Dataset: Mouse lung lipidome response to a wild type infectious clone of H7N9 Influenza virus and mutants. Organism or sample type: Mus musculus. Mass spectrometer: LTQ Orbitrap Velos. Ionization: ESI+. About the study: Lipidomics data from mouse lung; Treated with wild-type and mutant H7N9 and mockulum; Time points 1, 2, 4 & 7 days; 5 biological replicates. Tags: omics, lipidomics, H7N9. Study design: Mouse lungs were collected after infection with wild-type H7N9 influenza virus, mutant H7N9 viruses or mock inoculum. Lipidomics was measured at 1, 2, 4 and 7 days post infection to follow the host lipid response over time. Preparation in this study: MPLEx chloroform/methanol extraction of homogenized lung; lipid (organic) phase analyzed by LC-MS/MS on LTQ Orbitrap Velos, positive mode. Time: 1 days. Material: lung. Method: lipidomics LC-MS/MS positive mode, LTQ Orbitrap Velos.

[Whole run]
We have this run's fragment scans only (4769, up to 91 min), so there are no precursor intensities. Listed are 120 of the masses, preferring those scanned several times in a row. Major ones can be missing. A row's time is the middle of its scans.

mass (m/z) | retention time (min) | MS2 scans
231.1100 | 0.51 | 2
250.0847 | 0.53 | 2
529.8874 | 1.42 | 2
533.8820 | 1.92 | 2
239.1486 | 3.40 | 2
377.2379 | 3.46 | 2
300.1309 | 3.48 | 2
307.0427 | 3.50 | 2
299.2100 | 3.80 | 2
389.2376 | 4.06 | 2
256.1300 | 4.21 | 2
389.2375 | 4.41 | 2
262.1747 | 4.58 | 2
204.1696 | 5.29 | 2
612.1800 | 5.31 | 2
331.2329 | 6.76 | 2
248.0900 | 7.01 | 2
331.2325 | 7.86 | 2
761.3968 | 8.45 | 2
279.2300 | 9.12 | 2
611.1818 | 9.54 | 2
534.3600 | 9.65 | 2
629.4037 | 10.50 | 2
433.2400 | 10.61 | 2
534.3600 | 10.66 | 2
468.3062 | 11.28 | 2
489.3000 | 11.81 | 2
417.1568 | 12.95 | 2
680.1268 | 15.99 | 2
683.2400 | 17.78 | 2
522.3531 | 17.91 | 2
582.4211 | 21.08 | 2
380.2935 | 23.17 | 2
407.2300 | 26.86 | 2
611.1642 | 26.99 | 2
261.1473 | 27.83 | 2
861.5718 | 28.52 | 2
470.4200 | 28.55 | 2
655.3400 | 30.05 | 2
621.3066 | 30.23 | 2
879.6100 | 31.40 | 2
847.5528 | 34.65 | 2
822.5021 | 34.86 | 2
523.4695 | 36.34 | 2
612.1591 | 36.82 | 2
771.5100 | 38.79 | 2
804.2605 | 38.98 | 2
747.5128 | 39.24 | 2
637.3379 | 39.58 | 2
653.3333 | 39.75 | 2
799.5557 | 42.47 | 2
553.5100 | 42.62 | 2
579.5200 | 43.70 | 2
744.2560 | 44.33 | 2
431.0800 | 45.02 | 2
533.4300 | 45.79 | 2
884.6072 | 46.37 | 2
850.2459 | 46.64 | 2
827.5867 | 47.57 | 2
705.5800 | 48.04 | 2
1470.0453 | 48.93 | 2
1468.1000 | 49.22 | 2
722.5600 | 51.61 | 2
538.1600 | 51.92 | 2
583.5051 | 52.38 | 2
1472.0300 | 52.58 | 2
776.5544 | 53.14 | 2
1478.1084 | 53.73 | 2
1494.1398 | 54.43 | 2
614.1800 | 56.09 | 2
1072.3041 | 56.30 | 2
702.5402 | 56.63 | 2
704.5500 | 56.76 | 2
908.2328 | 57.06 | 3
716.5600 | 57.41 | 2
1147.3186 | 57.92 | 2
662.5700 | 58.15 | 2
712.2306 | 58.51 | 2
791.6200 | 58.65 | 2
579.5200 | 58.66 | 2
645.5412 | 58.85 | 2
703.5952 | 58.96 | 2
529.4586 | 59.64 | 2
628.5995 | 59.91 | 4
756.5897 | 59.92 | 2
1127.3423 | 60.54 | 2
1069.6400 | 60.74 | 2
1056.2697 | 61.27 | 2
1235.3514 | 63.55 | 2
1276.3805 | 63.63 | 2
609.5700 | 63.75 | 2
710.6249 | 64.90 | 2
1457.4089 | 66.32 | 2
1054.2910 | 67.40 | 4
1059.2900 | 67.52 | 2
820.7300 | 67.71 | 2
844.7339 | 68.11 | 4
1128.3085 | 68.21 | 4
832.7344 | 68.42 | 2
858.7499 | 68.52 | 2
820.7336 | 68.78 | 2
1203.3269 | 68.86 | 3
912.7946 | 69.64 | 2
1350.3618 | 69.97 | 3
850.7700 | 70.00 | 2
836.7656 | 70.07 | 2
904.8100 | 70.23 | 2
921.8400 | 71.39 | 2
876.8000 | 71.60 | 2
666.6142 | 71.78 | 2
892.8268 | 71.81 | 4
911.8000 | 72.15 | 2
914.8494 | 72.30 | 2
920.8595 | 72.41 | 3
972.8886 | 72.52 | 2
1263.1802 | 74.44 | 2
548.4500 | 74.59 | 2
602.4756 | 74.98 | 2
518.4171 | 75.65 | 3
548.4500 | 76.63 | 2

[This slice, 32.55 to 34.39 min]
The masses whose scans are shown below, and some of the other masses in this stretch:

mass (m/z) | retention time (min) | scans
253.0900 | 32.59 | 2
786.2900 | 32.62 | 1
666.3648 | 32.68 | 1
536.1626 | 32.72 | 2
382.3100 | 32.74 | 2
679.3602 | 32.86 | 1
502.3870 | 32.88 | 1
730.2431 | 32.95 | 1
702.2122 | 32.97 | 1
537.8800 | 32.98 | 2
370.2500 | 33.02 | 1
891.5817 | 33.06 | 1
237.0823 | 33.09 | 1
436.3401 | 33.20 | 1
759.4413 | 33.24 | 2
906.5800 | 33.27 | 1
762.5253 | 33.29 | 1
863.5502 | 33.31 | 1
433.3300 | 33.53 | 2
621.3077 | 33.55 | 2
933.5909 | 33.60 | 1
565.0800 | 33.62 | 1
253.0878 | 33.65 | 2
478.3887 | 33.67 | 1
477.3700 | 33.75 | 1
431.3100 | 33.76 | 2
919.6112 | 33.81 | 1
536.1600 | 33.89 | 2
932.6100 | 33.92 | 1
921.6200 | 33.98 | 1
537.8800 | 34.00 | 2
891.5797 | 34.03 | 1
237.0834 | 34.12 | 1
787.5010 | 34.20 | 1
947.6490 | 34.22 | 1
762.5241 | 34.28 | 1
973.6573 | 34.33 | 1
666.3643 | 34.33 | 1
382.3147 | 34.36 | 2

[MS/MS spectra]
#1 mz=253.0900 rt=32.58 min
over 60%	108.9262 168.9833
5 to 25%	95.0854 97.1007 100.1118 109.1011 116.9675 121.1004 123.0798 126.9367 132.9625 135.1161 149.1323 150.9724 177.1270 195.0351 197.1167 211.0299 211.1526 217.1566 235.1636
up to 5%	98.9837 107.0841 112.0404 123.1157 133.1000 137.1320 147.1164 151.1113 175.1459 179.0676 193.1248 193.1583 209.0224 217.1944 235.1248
Fragments with one fitting formula: 149.1323 C11H17+, 135.1161 C10H15+, 121.1004 C9H13+, 109.1011 C8H13+, 97.1007 C7H13+, 95.0854 C7H11+.

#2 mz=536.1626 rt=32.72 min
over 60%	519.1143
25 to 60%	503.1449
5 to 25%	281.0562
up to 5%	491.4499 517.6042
Reads as siloxane background ion. This scan alone may not settle the call. Estimated probability 0.93.

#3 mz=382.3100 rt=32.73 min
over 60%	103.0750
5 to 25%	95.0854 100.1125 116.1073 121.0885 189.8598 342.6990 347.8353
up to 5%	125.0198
Fragments with one fitting formula: 116.1073 C6H14NO+, 103.0750 C5H11O2+, 100.1125 C6H14N+, 95.0854 C7H11+.

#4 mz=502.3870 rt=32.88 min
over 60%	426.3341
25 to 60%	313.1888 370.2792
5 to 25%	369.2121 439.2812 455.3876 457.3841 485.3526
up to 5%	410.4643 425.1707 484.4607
Tentative composition C31H52NO4+. Estimated probability 0.55.
Chance of each structure for C31H48O4 [M+NH4]+: COC(=O)C12CCC(C)(C)CC1C1C(=O)CC3C4(C)CCC(=O)C(C)(C)C4CCC3(C)C1(C)CC2: 0.04; Methyl glycyrrhetinate, COC(=O)C1(C)CCC2(C)CCC3(C)C(=CC(=O)C4C5(C)CCC(O)C(C)(C)C5CCC43C)C2C1: 0.04; COC(=O)C1(C)C(O)CCC2(C)C1CCC1(C)C2C(=O)C=C2C3C(C)C(C)CCC3(C)CCC21C: 0.03; none of these: 0.89
Fragment ions: 426.3341: C28H44NO2+

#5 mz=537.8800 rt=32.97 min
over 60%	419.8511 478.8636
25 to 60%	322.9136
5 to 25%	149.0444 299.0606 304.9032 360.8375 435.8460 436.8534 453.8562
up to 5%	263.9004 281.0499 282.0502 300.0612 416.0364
Reads as inorganic or metal-containing ion. Estimated probability 0.80.

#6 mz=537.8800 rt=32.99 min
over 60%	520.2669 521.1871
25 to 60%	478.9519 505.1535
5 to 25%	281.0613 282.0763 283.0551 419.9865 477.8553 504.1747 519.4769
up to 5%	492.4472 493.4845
Reads as inorganic or metal-containing ion. This scan alone may not settle the call. Estimated probability 0.77.

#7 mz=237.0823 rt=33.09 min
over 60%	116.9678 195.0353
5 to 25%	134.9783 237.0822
Reads as inorganic or metal-containing ion. Estimated probability 0.93.

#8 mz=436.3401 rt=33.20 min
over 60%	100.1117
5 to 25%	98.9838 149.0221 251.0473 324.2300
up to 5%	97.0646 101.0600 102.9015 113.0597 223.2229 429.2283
Ranked ion formulas (unconfirmed): C26H46NO4+, score 0.77. The first would be C26H45NO4 as [M+H]+. Assuming C26H46NO4+: assigned product ions: 149.0221 C8H5O3+, 113.0597 C6H9O2+, 100.1117 C6H14N+, 97.0646 C6H9O+.

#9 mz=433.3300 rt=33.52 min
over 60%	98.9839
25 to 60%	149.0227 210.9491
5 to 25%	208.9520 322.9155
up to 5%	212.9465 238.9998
Tentative composition C27H45O4+. This scan alone may not settle the call. Some main peaks are unassigned, so the spectrum may be mixed.

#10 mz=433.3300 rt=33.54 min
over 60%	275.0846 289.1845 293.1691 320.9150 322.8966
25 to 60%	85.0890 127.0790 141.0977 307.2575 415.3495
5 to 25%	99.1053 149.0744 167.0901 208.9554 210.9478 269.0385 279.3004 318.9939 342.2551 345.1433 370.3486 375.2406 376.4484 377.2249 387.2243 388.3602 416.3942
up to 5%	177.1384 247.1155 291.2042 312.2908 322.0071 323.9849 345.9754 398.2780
Tentative composition C27H45O4+. This scan alone may not settle the call. Some main peaks are unassigned, so the spectrum may be mixed.

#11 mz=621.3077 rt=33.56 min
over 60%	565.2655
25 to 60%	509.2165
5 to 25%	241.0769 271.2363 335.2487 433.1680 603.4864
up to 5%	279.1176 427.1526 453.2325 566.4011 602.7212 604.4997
Composition C33H51O7P2+; not identified further. This scan alone may not settle the call.

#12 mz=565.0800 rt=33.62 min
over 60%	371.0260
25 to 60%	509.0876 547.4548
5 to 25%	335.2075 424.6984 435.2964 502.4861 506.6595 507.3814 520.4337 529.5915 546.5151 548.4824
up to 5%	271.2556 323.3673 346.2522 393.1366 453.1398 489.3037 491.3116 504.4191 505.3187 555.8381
[M+H]+ of C16H26N2O16P2; a weak lead is dTDP-D-glucose, Cc1cn(C2CC(O)C(COP(=O)(O)OP(=O)(O)OC3OC(CO)C(O)C(O)C3O)O2)c(=O)[nH]c1=O or something close to it. This scan alone may not settle the call. Estimated probability 0.54.

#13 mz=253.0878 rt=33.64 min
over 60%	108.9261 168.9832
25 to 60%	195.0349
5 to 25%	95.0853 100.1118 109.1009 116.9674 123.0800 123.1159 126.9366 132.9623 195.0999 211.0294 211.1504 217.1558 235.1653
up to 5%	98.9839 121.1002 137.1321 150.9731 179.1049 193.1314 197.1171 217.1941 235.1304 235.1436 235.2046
Fragments with one fitting formula: 123.1159 C9H15+, 123.0800 C8H11O+, 109.1009 C8H13+, 95.0853 C7H11+.

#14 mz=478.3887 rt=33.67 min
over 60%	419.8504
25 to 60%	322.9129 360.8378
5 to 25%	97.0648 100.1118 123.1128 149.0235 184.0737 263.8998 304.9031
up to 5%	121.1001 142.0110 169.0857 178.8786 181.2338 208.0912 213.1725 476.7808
Fragments with one fitting formula: 100.1118 C6H14N+, 97.0648 C6H9O+.

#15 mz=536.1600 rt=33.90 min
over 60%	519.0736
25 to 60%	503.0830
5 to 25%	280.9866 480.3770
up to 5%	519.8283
Reads as siloxane background ion. This scan alone may not settle the call. Estimated probability 0.93.

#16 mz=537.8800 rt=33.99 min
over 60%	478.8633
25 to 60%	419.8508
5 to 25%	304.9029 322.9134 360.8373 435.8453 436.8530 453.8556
Reads as inorganic or metal-containing ion. Estimated probability 0.80.

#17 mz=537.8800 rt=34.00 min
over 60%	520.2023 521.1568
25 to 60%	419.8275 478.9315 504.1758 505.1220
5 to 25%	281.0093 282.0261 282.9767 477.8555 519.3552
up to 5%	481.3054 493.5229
Reads as inorganic or metal-containing ion. This scan alone may not settle the call. Estimated probability 0.77.

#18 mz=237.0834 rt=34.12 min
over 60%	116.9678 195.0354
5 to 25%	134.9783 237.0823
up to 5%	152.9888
Reads as inorganic or metal-containing ion. Estimated probability 0.93.

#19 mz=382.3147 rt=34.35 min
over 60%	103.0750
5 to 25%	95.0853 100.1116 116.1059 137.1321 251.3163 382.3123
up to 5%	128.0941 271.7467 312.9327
Fragments with one fitting formula: 137.1321 C10H17+, 103.0750 C5H11O2+, 100.1116 C6H14N+, 95.0853 C7H11+.

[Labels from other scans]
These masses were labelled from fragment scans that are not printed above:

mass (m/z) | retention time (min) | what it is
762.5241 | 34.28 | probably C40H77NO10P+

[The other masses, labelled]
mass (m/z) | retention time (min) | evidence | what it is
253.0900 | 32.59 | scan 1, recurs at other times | unlabelled (perhaps background, or a peak's tail)
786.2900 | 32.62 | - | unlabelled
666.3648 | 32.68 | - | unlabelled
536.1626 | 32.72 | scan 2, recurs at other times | probably a siloxane background ion (perhaps background, or a peak's tail)
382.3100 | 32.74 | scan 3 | unlabelled
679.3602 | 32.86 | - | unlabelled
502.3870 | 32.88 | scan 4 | tentatively C31H52NO4+
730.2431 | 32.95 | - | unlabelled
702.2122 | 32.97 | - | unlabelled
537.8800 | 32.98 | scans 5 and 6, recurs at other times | probably an inorganic or metal-containing ion (perhaps background, or a peak's tail)
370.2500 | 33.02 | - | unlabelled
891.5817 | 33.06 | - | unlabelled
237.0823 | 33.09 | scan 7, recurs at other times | probably an inorganic or metal-containing ion (perhaps background, or a peak's tail)
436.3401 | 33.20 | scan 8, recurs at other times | unlabelled (perhaps background, or a peak's tail)
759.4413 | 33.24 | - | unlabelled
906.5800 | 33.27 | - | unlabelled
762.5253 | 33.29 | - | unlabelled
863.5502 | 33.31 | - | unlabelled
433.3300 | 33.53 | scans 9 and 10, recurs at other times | tentatively C27H45O4+ (the spectrum may be mixed) (perhaps background, or a peak's tail)
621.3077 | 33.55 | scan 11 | probably C33H51O7P2+
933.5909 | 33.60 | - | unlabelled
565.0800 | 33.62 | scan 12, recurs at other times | tentatively dTDP-D-glucose or an isomer, C16H26N2O16P2 [M+H]+ (perhaps background, or a peak's tail)
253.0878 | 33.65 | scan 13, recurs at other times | unlabelled (perhaps background, or a peak's tail)
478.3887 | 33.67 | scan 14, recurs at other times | unlabelled (perhaps background, or a peak's tail)
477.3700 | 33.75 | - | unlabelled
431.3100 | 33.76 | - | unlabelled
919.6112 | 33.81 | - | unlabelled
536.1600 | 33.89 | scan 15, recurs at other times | probably a siloxane background ion (perhaps background, or a peak's tail)
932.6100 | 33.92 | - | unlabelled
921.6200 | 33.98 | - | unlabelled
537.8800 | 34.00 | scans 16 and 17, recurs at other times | probably an inorganic or metal-containing ion (perhaps background, or a peak's tail)
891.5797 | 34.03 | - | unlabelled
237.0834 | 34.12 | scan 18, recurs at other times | probably an inorganic or metal-containing ion (perhaps background, or a peak's tail)
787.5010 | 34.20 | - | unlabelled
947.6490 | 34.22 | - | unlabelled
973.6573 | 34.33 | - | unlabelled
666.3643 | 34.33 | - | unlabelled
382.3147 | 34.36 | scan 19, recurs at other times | unlabelled (perhaps background, or a peak's tail)